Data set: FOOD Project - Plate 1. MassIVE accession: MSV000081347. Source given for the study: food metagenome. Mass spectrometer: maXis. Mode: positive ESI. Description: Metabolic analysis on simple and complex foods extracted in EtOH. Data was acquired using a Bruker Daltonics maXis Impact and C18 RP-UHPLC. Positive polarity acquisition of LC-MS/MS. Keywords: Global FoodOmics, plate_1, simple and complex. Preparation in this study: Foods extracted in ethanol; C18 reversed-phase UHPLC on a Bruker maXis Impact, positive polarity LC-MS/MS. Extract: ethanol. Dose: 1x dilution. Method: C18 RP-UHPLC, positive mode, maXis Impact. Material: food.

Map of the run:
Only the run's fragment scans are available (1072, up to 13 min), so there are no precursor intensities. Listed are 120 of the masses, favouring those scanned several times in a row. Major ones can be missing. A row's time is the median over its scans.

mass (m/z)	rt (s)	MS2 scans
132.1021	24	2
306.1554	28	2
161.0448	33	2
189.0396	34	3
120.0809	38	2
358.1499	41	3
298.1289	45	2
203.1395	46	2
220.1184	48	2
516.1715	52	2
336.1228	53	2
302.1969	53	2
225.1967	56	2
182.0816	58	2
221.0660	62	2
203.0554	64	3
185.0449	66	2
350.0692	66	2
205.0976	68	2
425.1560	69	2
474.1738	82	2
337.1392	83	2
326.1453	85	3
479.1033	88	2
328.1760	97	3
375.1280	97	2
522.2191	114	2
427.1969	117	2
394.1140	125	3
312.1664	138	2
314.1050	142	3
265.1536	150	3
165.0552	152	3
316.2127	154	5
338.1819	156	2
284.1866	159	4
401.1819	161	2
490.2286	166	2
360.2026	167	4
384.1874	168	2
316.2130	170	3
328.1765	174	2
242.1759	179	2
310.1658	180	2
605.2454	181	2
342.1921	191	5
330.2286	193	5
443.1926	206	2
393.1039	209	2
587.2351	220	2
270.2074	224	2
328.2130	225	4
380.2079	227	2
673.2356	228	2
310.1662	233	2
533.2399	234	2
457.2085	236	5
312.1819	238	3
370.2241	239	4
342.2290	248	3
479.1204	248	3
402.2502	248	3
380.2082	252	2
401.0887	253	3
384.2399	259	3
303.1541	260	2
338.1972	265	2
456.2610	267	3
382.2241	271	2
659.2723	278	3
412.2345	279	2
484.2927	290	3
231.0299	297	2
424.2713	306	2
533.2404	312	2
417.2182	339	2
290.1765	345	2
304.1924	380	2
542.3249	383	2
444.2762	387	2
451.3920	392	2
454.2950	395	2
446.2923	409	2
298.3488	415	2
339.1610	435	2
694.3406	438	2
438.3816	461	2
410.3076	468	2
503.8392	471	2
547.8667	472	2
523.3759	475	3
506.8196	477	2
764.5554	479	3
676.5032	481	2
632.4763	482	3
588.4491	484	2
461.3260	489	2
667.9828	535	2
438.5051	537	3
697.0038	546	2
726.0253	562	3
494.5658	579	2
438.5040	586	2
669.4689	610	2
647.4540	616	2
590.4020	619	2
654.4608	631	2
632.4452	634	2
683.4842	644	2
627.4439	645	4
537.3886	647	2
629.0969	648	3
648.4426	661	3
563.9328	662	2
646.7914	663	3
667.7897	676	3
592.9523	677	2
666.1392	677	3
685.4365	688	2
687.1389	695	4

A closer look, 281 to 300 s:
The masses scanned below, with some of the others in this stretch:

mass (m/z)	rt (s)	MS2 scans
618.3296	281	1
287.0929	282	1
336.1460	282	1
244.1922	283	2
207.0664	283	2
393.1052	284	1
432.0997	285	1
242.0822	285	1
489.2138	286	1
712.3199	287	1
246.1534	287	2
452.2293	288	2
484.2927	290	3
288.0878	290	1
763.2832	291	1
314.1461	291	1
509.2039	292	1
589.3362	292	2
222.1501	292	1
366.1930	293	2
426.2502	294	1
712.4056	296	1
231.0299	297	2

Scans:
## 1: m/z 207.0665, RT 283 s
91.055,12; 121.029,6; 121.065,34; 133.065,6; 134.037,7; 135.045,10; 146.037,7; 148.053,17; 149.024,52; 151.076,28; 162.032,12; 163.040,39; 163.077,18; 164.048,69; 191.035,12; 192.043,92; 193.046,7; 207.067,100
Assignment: [M+H]+ of Citropten (C11H10O4); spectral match. COc1cc(OC)cc2oc(=O)ccc12. Belongs to Phenylpropanoids and polyketides / Coumarins and derivatives.
Peaks: 91.055: C7H7+ (loss of C4H4O4) | 121.029: C7H5O2+ (loss of C4H6O2) | 121.065: C8H9O+ (loss of C3H2O3) | 133.065: C9H9O+ (loss of C2H2O3) | 135.045: C8H7O2+ (loss of C3H4O2) | 148.053: C9H8O2+• | 149.024: C8H5O3+ (loss of C3H6O) | 151.076: C9H11O2+ (loss of C2O2) | 162.032: C9H6O3+• | 163.040: C9H7O3+ (loss of C2H4O) | 163.077: C10H11O2+ (loss of CO2) | 164.048: C9H8O3+• | 191.035: C10H7O4+ (loss of CH4) | 192.043: C10H8O4+• | 207.067: C11H11O4+ precursor

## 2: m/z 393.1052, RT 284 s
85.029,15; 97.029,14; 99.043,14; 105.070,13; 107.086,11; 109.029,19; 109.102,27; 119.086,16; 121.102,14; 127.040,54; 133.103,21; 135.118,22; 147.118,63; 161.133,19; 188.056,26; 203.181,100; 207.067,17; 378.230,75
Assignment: Low-mass fragments fit 161.133 C12H17+, 147.118 C11H15+, 135.118 C10H15+, 121.102 C9H13+, 119.086 C9H11+, 109.102 C8H13+, 109.029 C6H5O2+, 107.086 C8H11+, 105.070 C8H9+, 85.029 C4H5O2+. Formula: undetermined. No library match.

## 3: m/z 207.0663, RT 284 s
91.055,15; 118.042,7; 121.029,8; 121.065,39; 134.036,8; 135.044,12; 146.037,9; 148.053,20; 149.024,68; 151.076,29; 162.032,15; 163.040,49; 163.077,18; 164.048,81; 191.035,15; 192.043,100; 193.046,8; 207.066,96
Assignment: [M+H]+ of Citropten (C11H10O4); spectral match. COc1cc(OC)c2ccc(=O)oc2c1. (Phenylpropanoids and polyketides / Coumarins and derivatives).
Peaks: 91.055: C7H7+ (loss of C4H4O4) | 121.029: C7H5O2+ (loss of C4H6O2) | 121.065: C8H9O+ (loss of C3H2O3) | 135.044: C8H7O2+ (loss of C3H4O2) | 148.053: C9H8O2+• | 149.024: C8H5O3+ (loss of C3H6O) | 151.076: C9H11O2+ (loss of C2O2) | 162.032: C9H6O3+• | 163.040: C9H7O3+ (loss of C2H4O) | 163.077: C10H11O2+ (loss of CO2) | 164.048: C9H8O3+• | 191.035: C10H7O4+ (loss of CH4) | 192.043: C10H8O4+• | 207.066: C11H11O4+ precursor

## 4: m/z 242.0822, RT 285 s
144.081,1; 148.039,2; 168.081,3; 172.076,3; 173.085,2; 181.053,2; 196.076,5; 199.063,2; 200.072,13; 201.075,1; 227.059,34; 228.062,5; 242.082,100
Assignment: Likely formula C14H11NO3 ([M+H]+, ion C14H12NO3+). Class: Quinolines and derivatives.
Structure candidates for C14H11NO3 [M+H]+, most likely first: 1,3-dihydroxy-N-methylacridone, Cn1c2ccccc2c(=O)c2c(O)cc(O)cc21 49% | 3,8-dihydroxy-5-methylphenanthridin-6-one, Cn1c(=O)c2cc(O)ccc2c2ccc(O)cc21 6% | 1,3-dihydroxy-8-methyl-10H-acridin-9-one, Cc1cccc2[nH]c3cc(O)cc(O)c3c(=O)c12 5% | something else 40%
Peaks: 144.081: C10H10N+ (loss of C4H2O3) | 148.039: C8H6NO2+ (loss of C6H6O) | 168.081: C12H10N+ (loss of C2H2O3) | 172.076: C11H10NO+ (loss of C3H2O2) | 196.076: C13H10NO+ (loss of CH2O2) | 200.072: C12H10NO2+ (loss of C2H2O) | 227.059: C13H9NO3+• | 242.082: C14H12NO3+ precursor

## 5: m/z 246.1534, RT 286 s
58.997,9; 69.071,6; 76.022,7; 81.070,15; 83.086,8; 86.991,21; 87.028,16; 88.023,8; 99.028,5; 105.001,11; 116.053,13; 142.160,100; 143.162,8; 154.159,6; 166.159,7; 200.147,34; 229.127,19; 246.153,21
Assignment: Ion formula C12H24NO2S+; adduct and structure open. Class: Carboxylic acids and derivatives.
Peaks: 69.071: C5H9+ (loss of C7H15NO2S) | 76.022: C2H6NS+ (loss of C10H18O2) | 81.070: C6H9+ (loss of C6H15NO2S) | 83.086: C6H11+ (loss of C6H13NO2S) | 86.991: C3H3OS+ (loss of C9H21NO) | 87.028: C4H7S+ (loss of C8H17NO2) | 88.023: C3H6NS+ (loss of C9H18O2) | 99.028: C5H7S+ (loss of C7H17NO2) | 105.001: C3H5O2S+ (loss of C9H19N) | 116.053: C5H10NS+ (loss of C7H14O2) | 142.160: C9H20N+ (loss of C3H4O2S) | 154.159: C10H20N+ (loss of C2H4O2S) | 166.159: C11H20N+ (loss of CH4O2S) | 200.147: C11H22NS+ (loss of CH2O2) | 229.127: C12H21O2S+ (loss of NH3) | 246.153: C12H24NO2S+ precursor

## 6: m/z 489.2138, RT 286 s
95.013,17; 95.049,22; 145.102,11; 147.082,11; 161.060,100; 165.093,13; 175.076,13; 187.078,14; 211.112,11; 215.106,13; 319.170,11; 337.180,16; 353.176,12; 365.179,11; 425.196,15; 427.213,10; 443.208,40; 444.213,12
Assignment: Likely formula C26H32O9 ([M+H]+, ion C26H33O9+).
Structure candidates for C26H32O9 [M+H]+, most likely first: isolimonoic acid, CC1(C)OCC2(C(O)CC(=O)O)C1CC(=O)C1(C)C2CCC2(C)C(c3ccoc3)OC(=O)C3OC321 7% | CC1(C)OC(CC(=O)O)C2(CO)C1CC(=O)C1(C)C2CCC2(C)C(c3ccoc3)OC(=O)C3OC321 6% | Ichangin, CC(C)(O)C1CC(=O)C2(C)C(CCC3(C)C(c4ccoc4)OC(=O)C4OC432)C12COC(=O)CC2O 5% | CC1(C)OC(=O)CC(O)C2(C)C1CC(=O)C1(C)C2C(O)CC2(C)C(c3ccoc3)OC(=O)C3OC321 4% | CC1(C)OCC2(C=CC(=O)O)C1C(O)C(O)C1(C)C2CCC2(C)C(c3ccoc3)OC(=O)C3OC321 3% | something else 75%
Peaks: 95.013: C5H3O2+ | 95.049: C6H7O+ | 145.102: C11H13+ | 161.060: C10H9O2+ | 165.093: C10H13O2+ | 175.076: C11H11O2+ | 211.112: C15H15O+ | 319.170: C22H23O2+ (loss of C4H10O7) | 337.180: C22H25O3+ (loss of C4H8O6) | 353.176: C22H25O4+ (loss of C4H8O5) | 365.179: C23H25O4+ (loss of C3H8O5) | 425.196: C25H29O6+ (loss of CH2O2 + H2O) | 427.213: C25H31O6+ (loss of CH2O3) | 443.208: C25H31O7+ (loss of CH2O2)

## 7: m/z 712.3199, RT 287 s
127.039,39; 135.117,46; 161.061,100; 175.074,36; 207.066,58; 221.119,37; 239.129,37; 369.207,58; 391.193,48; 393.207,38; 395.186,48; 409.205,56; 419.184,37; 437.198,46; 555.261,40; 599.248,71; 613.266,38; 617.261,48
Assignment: Ion formula probably C34H50NO15+.
Peaks: 127.039: C6H7O3+ | 135.117: C10H15+ | 161.061: C10H9O2+ | 207.066: C11H11O4+ | 221.119: C13H17O3+ | 239.129: C13H19O4+ | 369.207: C23H29O4+ | 391.193: C25H27O4+ | 393.207: C25H29O4+ | 395.186: C24H27O5+ | 409.205: C25H29O5+ | 555.261: C31H39O9+ | 599.248: C32H39O11+ | 613.266: C33H41O11+ | 617.261: C32H41O12+

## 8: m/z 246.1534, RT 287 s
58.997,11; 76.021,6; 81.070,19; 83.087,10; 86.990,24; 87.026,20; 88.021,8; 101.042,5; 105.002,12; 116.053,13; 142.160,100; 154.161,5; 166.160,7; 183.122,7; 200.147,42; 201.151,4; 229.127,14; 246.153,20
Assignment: Ion formula C12H24NO2S+; adduct and structure open. Class: Carboxylic acids and derivatives.
Peaks: 76.021: C2H6NS+ (loss of C10H18O2) | 81.070: C6H9+ (loss of C6H15NO2S) | 83.087: C6H11+ (loss of C6H13NO2S) | 86.990: C3H3OS+ (loss of C9H21NO) | 87.026: C4H7S+ (loss of C8H17NO2) | 88.021: C3H6NS+ (loss of C9H18O2) | 101.042: C5H9S+ (loss of C7H15NO2) | 105.002: C3H5O2S+ (loss of C9H19N) | 116.053: C5H10NS+ (loss of C7H14O2) | 142.160: C9H20N+ (loss of C3H4O2S) | 154.161: C10H20N+ (loss of C2H4O2S) | 166.160: C11H20N+ (loss of CH4O2S) | 183.122: C11H19S+ (loss of CH5NO2) | 200.147: C11H22NS+ (loss of CH2O2) | 229.127: C12H21O2S+ (loss of NH3) | 246.153: C12H24NO2S+ precursor

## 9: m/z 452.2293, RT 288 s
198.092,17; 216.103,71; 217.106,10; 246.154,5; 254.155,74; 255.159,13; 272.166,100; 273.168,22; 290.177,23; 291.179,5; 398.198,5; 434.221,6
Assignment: Likely formula C23H33NO8 ([M+H]+, ion C23H34NO8+).
Peaks: 198.092: C13H12NO+ | 216.103: C13H14NO2+ | 254.155: C17H20NO+ (loss of C6H14O7) | 272.166: C17H22NO2+ (loss of C6H12O6) | 290.177: C17H24NO3+ (loss of C6H10O5) | 398.198: C23H28NO5+ (loss of 3 H2O) | 434.221: C23H32NO7+ (loss of H2O)

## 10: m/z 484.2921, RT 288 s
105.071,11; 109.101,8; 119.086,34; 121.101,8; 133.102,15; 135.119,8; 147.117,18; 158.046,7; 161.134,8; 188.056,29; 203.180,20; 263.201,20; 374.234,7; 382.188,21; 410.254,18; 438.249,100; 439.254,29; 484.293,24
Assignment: Ion formula probably C25H42NO8+.
Peaks: 105.071: C8H9+ | 109.101: C8H13+ | 119.086: C9H11+ | 121.101: C9H13+ | 133.102: C10H13+ | 135.119: C10H15+ | 147.117: C11H15+ | 158.046: C6H8NO4+ | 161.134: C12H17+ | 188.056: C7H10NO5+ | 203.180: C15H23+ | 263.201: C17H27O2+ | 374.234: C22H32NO4+ | 382.188: C19H28NO7+ (loss of C6H14O) | 410.254: C22H36NO6+ (loss of C3H6O2) | 438.249: C23H36NO7+ (loss of C2H6O) | 484.293: C25H42NO8+ precursor

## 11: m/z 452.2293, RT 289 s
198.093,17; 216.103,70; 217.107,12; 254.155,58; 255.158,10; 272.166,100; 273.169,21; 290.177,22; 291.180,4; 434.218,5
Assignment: Likely formula C23H33NO8 ([M+H]+, ion C23H34NO8+).
Peaks: 198.093: C13H12NO+ | 216.103: C13H14NO2+ | 254.155: C17H20NO+ (loss of C6H14O7) | 272.166: C17H22NO2+ (loss of C6H12O6) | 290.177: C17H24NO3+ (loss of C6H10O5) | 434.218: C23H32NO7+ (loss of H2O)

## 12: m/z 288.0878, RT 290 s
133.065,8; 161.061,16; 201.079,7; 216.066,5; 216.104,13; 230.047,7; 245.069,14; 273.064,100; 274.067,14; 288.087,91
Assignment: Likely formula C15H13NO5 ([M+H]+, ion C15H14NO5+).
Peaks: 133.065: C9H9O+ (loss of C6H5NO4) | 161.061: C10H9O2+ (loss of C5H5NO3) | 216.066: C12H10NO3+ (loss of C3H4O2) | 216.104: C13H14NO2+ (loss of C2O3) | 230.047: C12H8NO4+ (loss of C3H6O) | 245.069: C13H11NO4+• | 273.064: C14H11NO5+• | 288.087: C15H14NO5+ precursor

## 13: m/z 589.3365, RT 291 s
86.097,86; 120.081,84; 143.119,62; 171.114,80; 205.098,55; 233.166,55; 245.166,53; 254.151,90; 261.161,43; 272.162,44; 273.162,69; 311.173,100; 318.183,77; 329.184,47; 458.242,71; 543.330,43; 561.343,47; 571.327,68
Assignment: Likely formula C29H44N6O7 ([M+H]+, ion C29H45N6O7+). Class: Carboxylic acids and derivatives.
Peaks: 86.097: C5H12N+ | 120.081: C8H10N+ | 143.119: C7H15N2O+ | 171.114: C8H15N2O2+ | 205.098: C11H13N2O2+ | 233.166: C14H21N2O+ | 245.166: C15H21N2O+ | 254.151: C12H20N3O3+ | 261.161: C15H21N2O2+ | 272.162: C12H22N3O4+ | 273.162: C16H21N2O2+ | 311.173: C14H23N4O4+ | 318.183: C17H24N3O3+ | 329.184: C14H25N4O5+ | 458.242: C23H32N5O5+ (loss of C6H13NO2) | 543.330: C28H43N6O5+ (loss of CH2O2) | 561.343: C28H45N6O6+ (loss of CO) | 571.327: C29H43N6O6+ (loss of H2O)

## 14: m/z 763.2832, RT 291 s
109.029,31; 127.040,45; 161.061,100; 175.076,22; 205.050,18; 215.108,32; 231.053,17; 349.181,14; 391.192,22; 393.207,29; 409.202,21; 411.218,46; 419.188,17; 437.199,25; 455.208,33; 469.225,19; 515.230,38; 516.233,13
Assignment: Likely formula C37H46O17 ([M+H]+, ion C37H47O17+).
Peaks: 109.029: C6H5O2+ | 127.040: C6H7O3+ | 161.061: C10H9O2+ | 175.076: C11H11O2+ | 205.050: C11H9O4+ | 215.108: C14H15O2+ | 349.181: C23H25O3+ | 391.192: C25H27O4+ | 393.207: C25H29O4+ | 409.202: C25H29O5+ | 411.218: C25H31O5+ | 419.188: C26H27O5+ | 437.199: C26H29O6+ | 455.208: C26H31O7+ | 469.225: C27H33O7+ | 515.230: C28H35O9+

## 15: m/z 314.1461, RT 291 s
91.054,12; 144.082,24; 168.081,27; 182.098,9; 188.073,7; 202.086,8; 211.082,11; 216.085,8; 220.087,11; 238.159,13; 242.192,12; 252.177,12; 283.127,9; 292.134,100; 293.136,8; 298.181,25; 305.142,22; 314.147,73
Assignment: Low-mass fragments fit 144.082 C10H10N+, 91.054 C7H7+. Formula: undetermined. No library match.

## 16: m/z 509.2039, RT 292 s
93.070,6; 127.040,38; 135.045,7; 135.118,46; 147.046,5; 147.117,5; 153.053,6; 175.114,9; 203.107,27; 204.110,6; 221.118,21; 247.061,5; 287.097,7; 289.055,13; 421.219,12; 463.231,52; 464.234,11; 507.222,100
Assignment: Ion formula probably C25H33O11+.

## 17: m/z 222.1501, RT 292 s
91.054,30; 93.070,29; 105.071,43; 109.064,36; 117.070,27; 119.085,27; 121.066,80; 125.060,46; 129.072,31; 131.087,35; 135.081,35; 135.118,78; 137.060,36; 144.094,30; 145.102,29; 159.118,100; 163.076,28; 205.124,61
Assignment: Ion formula C13H20NO2+; adduct and structure open.
Peaks: 91.054: C7H7+ (loss of C6H13NO2) | 93.070: C7H9+ (loss of C6H11NO2) | 105.071: C8H9+ (loss of C5H11NO2) | 109.064: C7H9O+ (loss of C6H11NO) | 117.070: C9H9+ (loss of C4H11NO2) | 119.085: C9H11+ (loss of C4H9NO2) | 121.066: C8H9O+ (loss of C5H11NO) | 125.060: C7H9O2+ (loss of C6H11N) | 131.087: C10H11+ (loss of C3H9NO2) | 135.081: C9H11O+ (loss of C4H9NO) | 135.118: C10H15+ (loss of C3H5NO2) | 137.060: C8H9O2+ (loss of C5H11N) | 144.094: C11H12+• | 145.102: C11H13+ (loss of C2H7NO2) | 159.118: C12H15+ (loss of CH5NO2) | 163.076: C10H11O2+ (loss of C3H9N) | 205.124: C13H17O2+ (loss of NH3)

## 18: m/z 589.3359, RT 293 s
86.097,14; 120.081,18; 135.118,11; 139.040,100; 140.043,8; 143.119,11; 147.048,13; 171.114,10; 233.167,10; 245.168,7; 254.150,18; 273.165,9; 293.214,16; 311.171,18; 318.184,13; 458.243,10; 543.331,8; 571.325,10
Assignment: Likely formula C29H44N6O7 ([M+H]+, ion C29H45N6O7+). Class: Carboxylic acids and derivatives. This scan alone may not settle the call.
Peaks: 86.097: C5H12N+ | 120.081: C8H10N+ | 135.118: C10H15+ | 139.040: C7H7O3+ | 143.119: C7H15N2O+ | 171.114: C8H15N2O2+ | 233.167: C14H21N2O+ | 245.168: C15H21N2O+ | 254.150: C12H20N3O3+ | 273.165: C21H21+ | 293.214: C18H29O3+ | 311.171: C14H23N4O4+ | 543.331: C28H43N6O5+ (loss of CH2O2) | 571.325: C29H43N6O6+ (loss of H2O)

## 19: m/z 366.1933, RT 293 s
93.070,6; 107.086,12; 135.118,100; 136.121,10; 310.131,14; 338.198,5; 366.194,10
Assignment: Precursor loses C4H8 to 310.131. Low-mass fragments fit 135.118 C10H15+, 107.086 C8H11+, 93.070 C7H9+. Formula: undetermined. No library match. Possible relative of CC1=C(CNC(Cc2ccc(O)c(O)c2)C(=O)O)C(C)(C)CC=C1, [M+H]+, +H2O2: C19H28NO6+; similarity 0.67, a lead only.

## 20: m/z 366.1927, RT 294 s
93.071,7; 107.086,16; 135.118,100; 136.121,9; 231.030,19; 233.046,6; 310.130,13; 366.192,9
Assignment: Precursor loses C4H8 to 310.130. Low-mass fragments fit 135.118 C10H15+, 107.086 C8H11+, 93.071 C7H9+. Tentative formulas, best first: C19H28NO6+, score 0.36. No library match. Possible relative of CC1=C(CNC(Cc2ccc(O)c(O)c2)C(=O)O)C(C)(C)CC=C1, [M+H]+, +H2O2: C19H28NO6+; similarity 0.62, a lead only.

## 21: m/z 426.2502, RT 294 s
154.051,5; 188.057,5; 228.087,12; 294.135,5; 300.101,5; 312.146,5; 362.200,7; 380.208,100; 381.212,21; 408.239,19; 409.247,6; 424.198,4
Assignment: The ion is best explained as C22H36NO7+.
Peaks: 154.051: C7H8NO3+ | 188.057: C7H10NO5+ | 228.087: C10H14NO5+ (loss of C12H22O2) | 294.135: C15H20NO5+ (loss of C7H16O2) | 312.146: C15H22NO6+ (loss of C7H14O) | 362.200: C20H28NO5+ | 380.208: C20H30NO6+ (loss of C2H6O) | 408.239: C22H34NO6+ (loss of H2O)

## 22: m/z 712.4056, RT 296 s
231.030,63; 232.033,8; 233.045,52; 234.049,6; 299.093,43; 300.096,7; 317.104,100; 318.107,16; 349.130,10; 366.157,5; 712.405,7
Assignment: Tentative formulas, best first: C33H63NO13P+, score 0.12. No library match.

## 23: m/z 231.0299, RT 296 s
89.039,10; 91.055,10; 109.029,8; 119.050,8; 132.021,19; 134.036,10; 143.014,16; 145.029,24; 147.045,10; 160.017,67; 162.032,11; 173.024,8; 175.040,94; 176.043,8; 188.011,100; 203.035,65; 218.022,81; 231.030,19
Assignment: Ion formula C12H7O5+; adduct and structure open.
Peaks: 145.029: C9H5O2+ (loss of C3H2O3) | 147.045: C9H7O2+ (loss of C3O3) | 162.032: C9H6O3+• | 175.040: C10H7O3+ (loss of C2O2) | 203.035: C11H7O4+ (loss of CO) | 218.022: C11H6O5+• | 231.030: C12H7O5+ precursor

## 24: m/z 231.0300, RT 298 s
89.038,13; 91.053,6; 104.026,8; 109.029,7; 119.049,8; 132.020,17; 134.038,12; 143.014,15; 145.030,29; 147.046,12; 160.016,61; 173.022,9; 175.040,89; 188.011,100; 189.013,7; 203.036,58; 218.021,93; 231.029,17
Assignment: Ion formula C12H7O5+; adduct and structure open.
Peaks: 145.030: C9H5O2+ (loss of C3H2O3) | 175.040: C10H7O3+ (loss of C2O2) | 203.036: C11H7O4+ (loss of CO) | 218.021: C11H6O5+• | 231.029: C12H7O5+ precursor

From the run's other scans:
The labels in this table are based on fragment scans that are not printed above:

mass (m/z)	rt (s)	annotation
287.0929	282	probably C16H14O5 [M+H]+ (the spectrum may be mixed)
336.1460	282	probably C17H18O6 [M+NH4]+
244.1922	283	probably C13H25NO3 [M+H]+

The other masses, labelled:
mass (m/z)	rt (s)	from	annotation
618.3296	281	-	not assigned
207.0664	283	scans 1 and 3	putatively Citropten, C11H10O4 [M+H]+
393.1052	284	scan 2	not assigned
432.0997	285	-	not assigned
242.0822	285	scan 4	probably C14H11NO3 [M+H]+
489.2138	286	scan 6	probably C26H32O9 [M+H]+
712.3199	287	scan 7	tentatively C34H50NO15+
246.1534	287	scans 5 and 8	C12H24NO2S+
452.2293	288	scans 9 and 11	probably C23H33NO8 [M+H]+
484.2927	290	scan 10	tentatively C25H42NO8+
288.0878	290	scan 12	probably C15H13NO5 [M+H]+
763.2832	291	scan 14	probably C37H46O17 [M+H]+
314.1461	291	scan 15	not assigned
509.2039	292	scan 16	tentatively C25H33O11+
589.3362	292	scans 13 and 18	probably C29H44N6O7 [M+H]+
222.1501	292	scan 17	C13H20NO2+
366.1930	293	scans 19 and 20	not assigned
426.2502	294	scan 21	C22H36NO7+
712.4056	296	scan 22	not assigned
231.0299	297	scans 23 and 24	C12H7O5+